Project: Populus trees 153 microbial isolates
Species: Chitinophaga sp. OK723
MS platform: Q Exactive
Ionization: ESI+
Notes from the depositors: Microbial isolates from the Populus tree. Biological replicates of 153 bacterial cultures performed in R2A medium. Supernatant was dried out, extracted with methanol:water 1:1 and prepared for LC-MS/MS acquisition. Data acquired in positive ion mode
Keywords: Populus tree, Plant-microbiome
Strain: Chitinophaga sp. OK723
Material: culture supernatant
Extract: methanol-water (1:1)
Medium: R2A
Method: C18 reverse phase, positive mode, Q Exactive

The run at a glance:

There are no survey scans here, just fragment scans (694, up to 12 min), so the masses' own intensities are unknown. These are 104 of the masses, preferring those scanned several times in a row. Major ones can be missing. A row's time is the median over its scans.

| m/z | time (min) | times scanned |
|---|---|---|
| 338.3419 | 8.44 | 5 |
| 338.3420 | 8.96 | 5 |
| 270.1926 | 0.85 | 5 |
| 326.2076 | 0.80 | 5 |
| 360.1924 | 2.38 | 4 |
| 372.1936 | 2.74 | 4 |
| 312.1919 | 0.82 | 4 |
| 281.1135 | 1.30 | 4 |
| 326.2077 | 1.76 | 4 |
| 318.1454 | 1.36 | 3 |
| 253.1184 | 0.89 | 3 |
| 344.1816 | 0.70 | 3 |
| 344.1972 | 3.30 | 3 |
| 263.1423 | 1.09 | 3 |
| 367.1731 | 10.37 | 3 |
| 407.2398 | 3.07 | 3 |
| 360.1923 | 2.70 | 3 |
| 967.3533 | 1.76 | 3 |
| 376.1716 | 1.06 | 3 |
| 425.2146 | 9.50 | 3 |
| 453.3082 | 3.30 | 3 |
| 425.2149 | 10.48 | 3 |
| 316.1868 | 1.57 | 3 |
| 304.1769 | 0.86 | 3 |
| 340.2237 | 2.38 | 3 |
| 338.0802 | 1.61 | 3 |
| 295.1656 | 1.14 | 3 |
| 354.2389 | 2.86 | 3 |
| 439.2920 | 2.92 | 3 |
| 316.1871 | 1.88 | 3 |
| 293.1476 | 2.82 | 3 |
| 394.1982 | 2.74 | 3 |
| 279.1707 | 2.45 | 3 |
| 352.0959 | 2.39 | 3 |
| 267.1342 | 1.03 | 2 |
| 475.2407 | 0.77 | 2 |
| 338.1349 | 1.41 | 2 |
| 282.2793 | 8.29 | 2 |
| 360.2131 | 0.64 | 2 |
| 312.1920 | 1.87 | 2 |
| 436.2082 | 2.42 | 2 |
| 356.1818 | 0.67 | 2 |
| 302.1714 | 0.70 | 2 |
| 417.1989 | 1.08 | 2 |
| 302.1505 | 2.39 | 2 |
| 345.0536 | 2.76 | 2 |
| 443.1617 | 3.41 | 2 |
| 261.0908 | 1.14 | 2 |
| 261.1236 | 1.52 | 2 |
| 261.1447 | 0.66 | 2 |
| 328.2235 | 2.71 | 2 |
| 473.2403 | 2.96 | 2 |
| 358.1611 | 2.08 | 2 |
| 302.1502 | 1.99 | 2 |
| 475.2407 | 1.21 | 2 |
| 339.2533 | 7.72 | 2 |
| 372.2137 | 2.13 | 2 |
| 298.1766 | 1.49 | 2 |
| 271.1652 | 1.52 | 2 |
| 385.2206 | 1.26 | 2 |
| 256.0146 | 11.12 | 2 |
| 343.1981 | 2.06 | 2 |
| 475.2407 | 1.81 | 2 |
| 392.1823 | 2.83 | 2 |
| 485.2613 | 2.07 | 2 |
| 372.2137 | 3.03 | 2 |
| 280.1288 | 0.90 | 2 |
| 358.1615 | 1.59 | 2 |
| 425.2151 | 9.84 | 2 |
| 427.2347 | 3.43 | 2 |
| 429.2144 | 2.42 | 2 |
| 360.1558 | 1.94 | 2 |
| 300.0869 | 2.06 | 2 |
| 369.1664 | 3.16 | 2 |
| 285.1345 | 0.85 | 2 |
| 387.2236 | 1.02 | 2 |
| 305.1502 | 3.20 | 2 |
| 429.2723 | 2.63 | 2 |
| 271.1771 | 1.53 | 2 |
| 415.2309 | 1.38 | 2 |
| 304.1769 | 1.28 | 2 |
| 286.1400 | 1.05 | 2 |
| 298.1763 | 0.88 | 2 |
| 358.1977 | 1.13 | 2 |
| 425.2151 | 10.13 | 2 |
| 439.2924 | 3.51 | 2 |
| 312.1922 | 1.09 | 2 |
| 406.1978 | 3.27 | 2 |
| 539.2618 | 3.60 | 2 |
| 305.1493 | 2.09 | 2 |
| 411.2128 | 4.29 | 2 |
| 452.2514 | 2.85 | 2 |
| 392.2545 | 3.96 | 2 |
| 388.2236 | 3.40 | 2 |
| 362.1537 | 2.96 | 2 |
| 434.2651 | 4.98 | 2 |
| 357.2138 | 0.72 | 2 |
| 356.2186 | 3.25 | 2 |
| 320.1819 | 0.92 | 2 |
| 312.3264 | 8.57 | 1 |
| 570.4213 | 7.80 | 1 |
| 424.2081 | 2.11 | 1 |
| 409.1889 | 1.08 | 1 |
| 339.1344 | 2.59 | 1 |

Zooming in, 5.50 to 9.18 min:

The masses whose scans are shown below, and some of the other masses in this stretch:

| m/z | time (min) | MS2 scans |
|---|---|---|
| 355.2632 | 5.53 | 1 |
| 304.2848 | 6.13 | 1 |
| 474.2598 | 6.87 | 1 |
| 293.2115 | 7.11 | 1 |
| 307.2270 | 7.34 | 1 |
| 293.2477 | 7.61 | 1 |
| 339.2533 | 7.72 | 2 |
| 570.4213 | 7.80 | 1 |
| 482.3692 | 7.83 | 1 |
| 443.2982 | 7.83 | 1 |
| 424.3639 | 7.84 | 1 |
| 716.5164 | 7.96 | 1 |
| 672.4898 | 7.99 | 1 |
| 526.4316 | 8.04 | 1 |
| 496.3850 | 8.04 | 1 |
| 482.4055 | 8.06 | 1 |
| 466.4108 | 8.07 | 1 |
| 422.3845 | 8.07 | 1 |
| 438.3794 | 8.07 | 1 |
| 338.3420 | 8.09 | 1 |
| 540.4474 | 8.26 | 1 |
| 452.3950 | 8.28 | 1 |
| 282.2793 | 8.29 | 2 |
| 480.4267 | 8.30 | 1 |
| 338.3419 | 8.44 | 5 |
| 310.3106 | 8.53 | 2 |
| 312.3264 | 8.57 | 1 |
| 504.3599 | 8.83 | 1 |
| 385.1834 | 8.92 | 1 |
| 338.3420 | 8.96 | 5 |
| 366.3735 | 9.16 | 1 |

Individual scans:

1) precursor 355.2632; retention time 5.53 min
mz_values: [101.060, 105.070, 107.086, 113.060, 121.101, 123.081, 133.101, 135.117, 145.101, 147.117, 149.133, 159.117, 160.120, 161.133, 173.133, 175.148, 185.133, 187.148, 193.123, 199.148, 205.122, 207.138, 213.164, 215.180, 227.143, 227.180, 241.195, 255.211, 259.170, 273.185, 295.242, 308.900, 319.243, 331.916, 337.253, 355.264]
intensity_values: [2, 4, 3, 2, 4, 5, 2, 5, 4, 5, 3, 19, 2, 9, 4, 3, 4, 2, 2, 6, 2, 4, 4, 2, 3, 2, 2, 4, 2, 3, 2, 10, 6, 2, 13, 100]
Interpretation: Likely formula C24H38O4 ([M+H-2H2O]+, ion C24H35O2+). (p = 0.78).
Assigned peaks:
  101.060: C5H9O2+
  105.070: C8H9+
  107.086: C8H11+
  113.060: C6H9O2+
  121.101: C9H13+
  123.081: C8H11O+
  133.101: C10H13+
  135.117: C10H15+
  145.101: C11H13+
  147.117: C11H15+
  149.133: C11H17+
  159.117: C12H15+ (loss of C12H20O2)
  161.133: C12H17+ (loss of C12H18O2)
  173.133: C13H17+ (loss of C11H18O2)
  175.148: C13H19+ (loss of C11H16O2)
  185.133: C14H17+ (loss of C10H18O2)
  187.148: C14H19+ (loss of C10H16O2)
  193.123: C12H17O2+ (loss of C12H18)
  199.148: C15H19+ (loss of C9H16O2)
  205.122: C13H17O2+ (loss of C11H18)
  207.138: C13H19O2+ (loss of C11H16)
  213.164: C16H21+ (loss of C8H14O2)
  215.180: C16H23+ (loss of C8H12O2)
  227.143: C16H19O+ (loss of C8H16O)
  227.180: C17H23+ (loss of C7H12O2)
  241.195: C18H25+ (loss of C6H10O2)
  255.211: C19H27+ (loss of C5H8O2)
  259.170: C17H23O2+ (loss of C7H12)
  273.185: C18H25O2+ (loss of C6H10)
  295.242: C22H31+ (loss of C2H4O2)
  319.243: C24H31+ (loss of 2 H2O)
  337.253: C24H33O+ (loss of H2O)
  355.264: C24H35O2+ (precursor)

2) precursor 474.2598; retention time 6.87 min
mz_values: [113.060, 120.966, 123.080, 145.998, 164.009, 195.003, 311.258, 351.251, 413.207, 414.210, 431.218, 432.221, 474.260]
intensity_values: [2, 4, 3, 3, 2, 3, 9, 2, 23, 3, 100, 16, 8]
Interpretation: A weak lead: LPE 16:1, C21H42NO7P, [M+Na]+. (p = 0.52).
Assigned peaks:
  311.258: C19H35O3+ (loss of C2H7NNaO4P)
  413.207: C19H35NaO6P+ (loss of C2H7NO)
  431.218: C19H37NaO7P+ (loss of C2H5N)
  474.260: C21H42NNaO7P+ (precursor)

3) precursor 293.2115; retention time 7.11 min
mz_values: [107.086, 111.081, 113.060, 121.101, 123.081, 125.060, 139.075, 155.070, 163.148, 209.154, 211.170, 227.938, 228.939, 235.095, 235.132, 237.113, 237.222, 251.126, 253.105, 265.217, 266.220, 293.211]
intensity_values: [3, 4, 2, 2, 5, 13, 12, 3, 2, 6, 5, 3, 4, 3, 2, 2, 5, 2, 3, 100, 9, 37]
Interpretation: Tentative composition C18H29O3+. (p = 0.87).
Assigned peaks:
  111.081: C7H11O+ (loss of C11H18O2)
  123.081: C8H11O+ (loss of C10H18O2)
  125.060: C7H9O2+ (loss of C11H20O)
  139.075: C8H11O2+ (loss of C10H18O)
  209.154: C13H21O2+ (loss of C5H8O)
  211.170: C13H23O2+ (loss of C5H6O)
  237.222: C16H29O+ (loss of C2O2)
  265.217: C17H29O2+ (loss of CO)
  293.211: C18H29O3+ (precursor)

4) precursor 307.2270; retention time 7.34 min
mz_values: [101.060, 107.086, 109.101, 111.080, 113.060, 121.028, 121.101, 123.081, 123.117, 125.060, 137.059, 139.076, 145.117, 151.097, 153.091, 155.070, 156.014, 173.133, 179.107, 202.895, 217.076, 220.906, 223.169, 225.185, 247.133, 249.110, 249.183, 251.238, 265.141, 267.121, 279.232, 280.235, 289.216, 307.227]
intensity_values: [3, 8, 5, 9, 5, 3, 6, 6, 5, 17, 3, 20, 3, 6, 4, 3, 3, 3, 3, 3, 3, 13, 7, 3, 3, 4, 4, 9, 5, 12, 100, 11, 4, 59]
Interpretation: Likely formula C19H30O3 ([M+H]+, ion C19H31O3+). (p = 0.84).
Assigned peaks:
  107.086: C8H11+
  109.101: C8H13+ (loss of C11H18O3)
  111.080: C7H11O+ (loss of C12H20O2)
  113.060: C6H9O2+ (loss of C13H22O)
  121.101: C9H13+ (loss of C10H18O3)
  123.081: C8H11O+ (loss of C11H20O2)
  123.117: C9H15+ (loss of C10H16O3)
  125.060: C7H9O2+ (loss of C12H22O)
  139.076: C8H11O2+ (loss of C11H20O)
  153.091: C9H13O2+ (loss of C10H18O)
  223.169: C14H23O2+ (loss of C5H8O)
  251.238: C17H31O+ (loss of C2O2)
  279.232: C18H31O2+ (loss of CO)
  307.227: C19H31O3+ (precursor)

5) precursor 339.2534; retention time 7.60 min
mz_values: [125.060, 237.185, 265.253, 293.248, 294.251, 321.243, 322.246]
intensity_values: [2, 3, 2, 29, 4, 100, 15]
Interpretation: [M+H]+ of C20H34O4; a weak lead is 3-(1-hydroxydodecylidene)-6-propyloxane-2,4-dione, CCCCCCCCCCCC(O)=C1C(=O)CC(CCC)OC1=O or something close to it. (p = 0.63).
Assigned peaks:
  293.248: C19H33O2+ (loss of CH2O2)
  321.243: C20H33O3+ (loss of H2O)

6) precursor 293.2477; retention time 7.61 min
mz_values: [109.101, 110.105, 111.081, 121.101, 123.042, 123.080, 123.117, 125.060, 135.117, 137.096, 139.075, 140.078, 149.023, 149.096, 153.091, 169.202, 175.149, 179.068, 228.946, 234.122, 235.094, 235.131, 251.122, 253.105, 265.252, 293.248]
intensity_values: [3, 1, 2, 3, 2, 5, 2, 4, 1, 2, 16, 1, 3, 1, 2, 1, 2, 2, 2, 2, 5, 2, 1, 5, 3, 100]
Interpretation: Likely formula C19H32O2 ([M+H]+, ion C19H33O2+). (p = 0.72).
Assigned peaks:
  109.101: C8H13+ (loss of C11H20O2)
  111.081: C7H11O+ (loss of C12H22O)
  121.101: C9H13+ (loss of C10H20O2)
  123.080: C8H11O+ (loss of C11H22O)
  123.117: C9H15+ (loss of C10H18O2)
  125.060: C7H9O2+ (loss of C12H24)
  135.117: C10H15+ (loss of C9H18O2)
  137.096: C9H13O+ (loss of C10H20O)
  139.075: C8H11O2+ (loss of C11H22)
  149.096: C10H13O+ (loss of C9H20O)
  153.091: C9H13O2+ (loss of C10H20)
  175.149: C13H19+ (loss of C6H14O2)
  265.252: C18H33O+ (loss of CO)
  293.248: C19H33O2+ (precursor)

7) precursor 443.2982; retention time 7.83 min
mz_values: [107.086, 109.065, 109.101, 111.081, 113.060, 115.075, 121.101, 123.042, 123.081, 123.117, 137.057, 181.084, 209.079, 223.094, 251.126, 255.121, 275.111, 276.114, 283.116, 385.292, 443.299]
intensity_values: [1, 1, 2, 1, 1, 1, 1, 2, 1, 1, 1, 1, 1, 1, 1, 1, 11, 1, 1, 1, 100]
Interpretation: Tentative composition C22H44NaO7+. Another ion of the same compound would help confirm this. (p = 0.55).
Assigned peaks:
  107.086: C8H11+
  109.065: C7H9O+
  109.101: C8H13+
  111.081: C7H11O+
  113.060: C6H9O2+
  115.075: C6H11O2+
  121.101: C9H13+
  123.042: C5H8NaO2+
  123.081: C8H11O+
  123.117: C9H15+
  137.057: C6H10NaO2+
  181.084: C8H14NaO3+
  255.121: C11H20NaO5+ (loss of C11H24O2)
  275.111: C10H20NaO7+ (loss of C12H24)
  385.292: C20H42NaO5+ (loss of C2H2O2)
  443.299: C22H44NaO7+ (precursor)

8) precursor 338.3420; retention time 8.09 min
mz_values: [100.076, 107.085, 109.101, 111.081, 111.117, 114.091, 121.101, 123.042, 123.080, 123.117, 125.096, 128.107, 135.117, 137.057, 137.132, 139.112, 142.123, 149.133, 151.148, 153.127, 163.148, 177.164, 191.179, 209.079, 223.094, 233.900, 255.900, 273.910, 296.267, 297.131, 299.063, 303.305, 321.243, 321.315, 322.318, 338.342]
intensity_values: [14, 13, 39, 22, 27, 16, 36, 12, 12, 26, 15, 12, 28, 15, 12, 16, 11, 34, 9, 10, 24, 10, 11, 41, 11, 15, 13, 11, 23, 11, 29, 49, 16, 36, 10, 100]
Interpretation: A weak lead: FA 22:1 amide, C22H43NO, [M+H]+. (p = 0.57).
Assigned peaks:
  100.076: C5H10NO+
  107.085: C8H11+
  109.101: C8H13+
  111.081: C7H11O+
  111.117: C8H15+
  114.091: C6H12NO+
  121.101: C9H13+
  123.080: C8H11O+
  123.117: C9H15+
  125.096: C8H13O+
  128.107: C7H14NO+
  135.117: C10H15+
  137.132: C10H17+
  139.112: C9H15O+ (loss of C13H29N)
  142.123: C8H16NO+ (loss of C14H28)
  149.133: C11H17+
  151.148: C11H19+ (loss of C11H25NO)
  153.127: C10H17O+ (loss of C12H27N)
  163.148: C12H19+
  177.164: C13H21+
  303.305: C22H39+ (loss of H2O + NH3)
  321.315: C22H41O+ (loss of NH3)
  338.342: C22H44NO+ (precursor)

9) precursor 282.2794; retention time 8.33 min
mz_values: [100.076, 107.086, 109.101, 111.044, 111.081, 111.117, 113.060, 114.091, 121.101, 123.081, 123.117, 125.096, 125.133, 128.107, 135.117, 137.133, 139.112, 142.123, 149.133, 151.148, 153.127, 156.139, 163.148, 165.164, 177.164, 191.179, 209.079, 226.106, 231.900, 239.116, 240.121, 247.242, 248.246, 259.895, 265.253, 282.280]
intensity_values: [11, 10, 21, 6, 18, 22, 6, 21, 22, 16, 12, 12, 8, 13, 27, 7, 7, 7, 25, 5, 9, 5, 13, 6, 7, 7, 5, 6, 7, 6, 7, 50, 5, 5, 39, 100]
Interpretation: A weak lead: FA 18:1 amide, C18H35NO, [M+H]+. (p = 0.51).
Assigned peaks:
  100.076: C5H10NO+ (loss of C13H26)
  107.086: C8H11+
  109.101: C8H13+ (loss of C10H23NO)
  111.081: C7H11O+ (loss of C11H25N)
  111.117: C8H15+ (loss of C10H21NO)
  114.091: C6H12NO+ (loss of C12H24)
  121.101: C9H13+
  123.081: C8H11O+
  123.117: C9H15+ (loss of C9H21NO)
  125.096: C8H13O+ (loss of C10H23N)
  125.133: C9H17+ (loss of C9H19NO)
  128.107: C7H14NO+ (loss of C11H22)
  135.117: C10H15+
  137.133: C10H17+ (loss of C8H19NO)
  139.112: C9H15O+ (loss of C9H21N)
  142.123: C8H16NO+ (loss of C10H20)
  149.133: C11H17+
  151.148: C11H19+ (loss of C7H17NO)
  153.127: C10H17O+ (loss of C8H19N)
  156.139: C9H18NO+ (loss of C9H18)
  165.164: C12H21+ (loss of C6H15NO)
  247.242: C18H31+ (loss of H2O + NH3)
  265.253: C18H33O+ (loss of NH3)
  282.280: C18H36NO+ (precursor)

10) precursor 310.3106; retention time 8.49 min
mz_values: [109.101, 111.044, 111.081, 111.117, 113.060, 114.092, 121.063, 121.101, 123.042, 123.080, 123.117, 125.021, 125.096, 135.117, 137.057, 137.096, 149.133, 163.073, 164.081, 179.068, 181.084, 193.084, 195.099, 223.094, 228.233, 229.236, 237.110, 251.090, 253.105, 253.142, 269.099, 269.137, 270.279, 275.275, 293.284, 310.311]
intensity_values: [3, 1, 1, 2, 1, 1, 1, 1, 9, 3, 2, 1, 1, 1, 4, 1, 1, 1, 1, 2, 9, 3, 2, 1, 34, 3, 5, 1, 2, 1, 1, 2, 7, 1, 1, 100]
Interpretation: Tentative composition C20H40NO+. (p = 0.63).
Assigned peaks:
  109.101: C8H13+
  111.117: C8H15+ (loss of C12H25NO)
  121.101: C9H13+
  123.080: C8H11O+
  123.117: C9H15+ (loss of C11H25NO)
  228.233: C14H30NO+ (loss of C6H10)
  270.279: C17H36NO+ (loss of C3H4)
  310.311: C20H40NO+ (precursor)

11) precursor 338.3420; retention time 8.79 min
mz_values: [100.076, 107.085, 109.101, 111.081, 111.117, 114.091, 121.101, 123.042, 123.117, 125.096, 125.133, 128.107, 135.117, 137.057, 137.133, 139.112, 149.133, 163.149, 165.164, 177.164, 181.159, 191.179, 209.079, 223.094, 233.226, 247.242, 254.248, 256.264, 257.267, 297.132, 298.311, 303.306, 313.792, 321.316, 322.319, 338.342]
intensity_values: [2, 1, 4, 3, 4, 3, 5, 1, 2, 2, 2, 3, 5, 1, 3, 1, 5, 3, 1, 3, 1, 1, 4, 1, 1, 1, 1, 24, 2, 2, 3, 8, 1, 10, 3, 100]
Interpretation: Likely the lipid FA 22:1 amide (C22H43NO, [M+H]+). (p = 0.88).
Assigned peaks:
  100.076: C5H10NO+
  107.085: C8H11+
  109.101: C8H13+
  111.081: C7H11O+
  111.117: C8H15+
  114.091: C6H12NO+
  121.101: C9H13+
  123.117: C9H15+
  125.096: C8H13O+
  125.133: C9H17+
  128.107: C7H14NO+
  135.117: C10H15+
  137.133: C10H17+
  139.112: C9H15O+ (loss of C13H29N)
  149.133: C11H17+
  163.149: C12H19+
  165.164: C12H21+ (loss of C10H23NO)
  177.164: C13H21+
  181.159: C12H21O+ (loss of C10H23N)
  254.248: C16H32NO+ (loss of C6H12)
  256.264: C16H34NO+ (loss of C6H10)
  298.311: C19H40NO+ (loss of C3H4)
  303.306: C22H39+ (loss of H2O + NH3)
  321.316: C22H41O+ (loss of NH3)
  338.342: C22H44NO+ (precursor)

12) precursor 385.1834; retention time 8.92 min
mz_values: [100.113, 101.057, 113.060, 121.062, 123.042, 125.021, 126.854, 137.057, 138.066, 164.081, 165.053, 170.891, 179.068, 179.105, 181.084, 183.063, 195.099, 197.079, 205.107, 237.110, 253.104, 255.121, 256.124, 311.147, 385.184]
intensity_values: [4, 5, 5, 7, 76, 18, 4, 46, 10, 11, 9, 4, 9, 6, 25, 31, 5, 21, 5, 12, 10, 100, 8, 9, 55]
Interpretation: Tentative composition C17H30NaO8+. (p = 0.60).
Assigned peaks:
  113.060: C6H9O2+
  121.062: C6H10NaO+
  123.042: C5H8NaO2+
  125.021: C4H6NaO3+
  137.057: C6H10NaO2+
  165.053: C7H10NaO3+
  179.068: C8H12NaO3+
  179.105: C9H16NaO2+
  181.084: C8H14NaO3+
  183.063: C7H12NaO4+
  195.099: C9H16NaO3+ (loss of C8H14O5)
  197.079: C8H14NaO4+ (loss of C9H16O4)
  205.107: C9H17O5+ (loss of C8H13NaO3)
  237.110: C11H18NaO4+ (loss of C6H12O4)
  253.104: C11H18NaO5+ (loss of C6H12O3)
  255.121: C11H20NaO5+ (loss of C6H10O3)
  311.147: C14H24NaO6+ (loss of C3H6O2)
  385.184: C17H30NaO8+ (precursor)

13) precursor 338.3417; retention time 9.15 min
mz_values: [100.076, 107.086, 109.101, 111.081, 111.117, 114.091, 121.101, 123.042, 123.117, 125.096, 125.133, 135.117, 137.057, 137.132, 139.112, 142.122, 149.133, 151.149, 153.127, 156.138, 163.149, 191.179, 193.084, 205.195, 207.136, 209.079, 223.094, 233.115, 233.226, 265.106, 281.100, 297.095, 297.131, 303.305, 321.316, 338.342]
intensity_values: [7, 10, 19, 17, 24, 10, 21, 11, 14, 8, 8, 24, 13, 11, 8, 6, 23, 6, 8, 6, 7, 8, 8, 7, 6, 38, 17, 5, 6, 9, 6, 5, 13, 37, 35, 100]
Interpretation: A weak lead: FA 22:1 amide, C22H43NO, [M+H]+. (p = 0.58).
Assigned peaks:
  100.076: C5H10NO+
  107.086: C8H11+
  109.101: C8H13+
  111.081: C7H11O+
  111.117: C8H15+
  114.091: C6H12NO+
  121.101: C9H13+
  123.117: C9H15+
  125.096: C8H13O+
  125.133: C9H17+
  135.117: C10H15+
  137.132: C10H17+
  139.112: C9H15O+ (loss of C13H29N)
  142.122: C8H16NO+ (loss of C14H28)
  149.133: C11H17+
  151.149: C11H19+ (loss of C11H25NO)
  153.127: C10H17O+ (loss of C12H27N)
  156.138: C9H18NO+ (loss of C13H26)
  163.149: C12H19+
  303.305: C22H39+ (loss of H2O + NH3)
  321.316: C22H41O+ (loss of NH3)
  338.342: C22H44NO+ (precursor)

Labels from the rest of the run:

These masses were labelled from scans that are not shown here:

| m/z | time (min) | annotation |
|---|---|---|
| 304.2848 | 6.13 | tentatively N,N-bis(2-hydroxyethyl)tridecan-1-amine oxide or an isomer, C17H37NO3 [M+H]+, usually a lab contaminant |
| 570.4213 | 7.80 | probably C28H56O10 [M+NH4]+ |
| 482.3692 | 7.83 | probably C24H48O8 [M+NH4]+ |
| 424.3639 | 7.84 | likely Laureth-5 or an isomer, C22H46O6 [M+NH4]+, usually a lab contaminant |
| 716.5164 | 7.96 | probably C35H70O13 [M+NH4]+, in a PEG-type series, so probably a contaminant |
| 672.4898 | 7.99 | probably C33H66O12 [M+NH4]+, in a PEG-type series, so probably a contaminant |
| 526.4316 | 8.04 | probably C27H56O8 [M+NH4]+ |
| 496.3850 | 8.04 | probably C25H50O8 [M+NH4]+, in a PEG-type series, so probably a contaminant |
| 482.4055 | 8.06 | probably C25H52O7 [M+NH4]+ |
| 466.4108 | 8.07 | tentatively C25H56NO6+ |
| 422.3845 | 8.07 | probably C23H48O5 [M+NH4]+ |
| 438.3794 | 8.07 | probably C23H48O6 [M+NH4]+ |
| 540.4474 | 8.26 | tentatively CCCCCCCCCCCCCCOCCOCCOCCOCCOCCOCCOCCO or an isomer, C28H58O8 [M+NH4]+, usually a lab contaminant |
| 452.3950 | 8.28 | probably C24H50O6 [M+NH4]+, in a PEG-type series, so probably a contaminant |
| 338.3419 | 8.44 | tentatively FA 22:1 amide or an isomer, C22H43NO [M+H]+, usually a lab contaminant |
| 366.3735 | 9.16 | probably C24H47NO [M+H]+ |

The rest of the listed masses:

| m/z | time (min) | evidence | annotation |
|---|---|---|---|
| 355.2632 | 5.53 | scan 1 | probably C24H38O4 [M+H-2H2O]+ |
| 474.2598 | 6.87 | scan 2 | tentatively LPE 16:1, C21H42NO7P [M+Na]+ |
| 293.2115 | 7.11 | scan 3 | tentatively C18H29O3+ |
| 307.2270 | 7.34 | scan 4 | probably C19H30O3 [M+H]+ |
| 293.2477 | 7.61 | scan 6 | probably C19H32O2 [M+H]+ |
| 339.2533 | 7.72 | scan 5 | tentatively 3-(1-hydroxydodecylidene)-6-propyloxane-2,4-dione or an isomer, C20H34O4 [M+H]+ |
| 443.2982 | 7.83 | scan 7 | tentatively C22H44NaO7+ |
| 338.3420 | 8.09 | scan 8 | tentatively FA 22:1 amide, C22H43NO [M+H]+, usually a lab contaminant |
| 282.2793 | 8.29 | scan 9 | tentatively FA 18:1 amide, C18H35NO [M+H]+, usually a lab contaminant |
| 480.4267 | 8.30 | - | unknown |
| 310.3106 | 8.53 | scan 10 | tentatively C20H40NO+ |
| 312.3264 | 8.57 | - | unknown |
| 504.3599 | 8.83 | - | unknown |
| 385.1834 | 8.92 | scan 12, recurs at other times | tentatively C17H30NaO8+ (perhaps background, or a peak's tail) |
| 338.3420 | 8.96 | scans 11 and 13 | likely FA 22:1 amide, C22H43NO [M+H]+, usually a lab contaminant |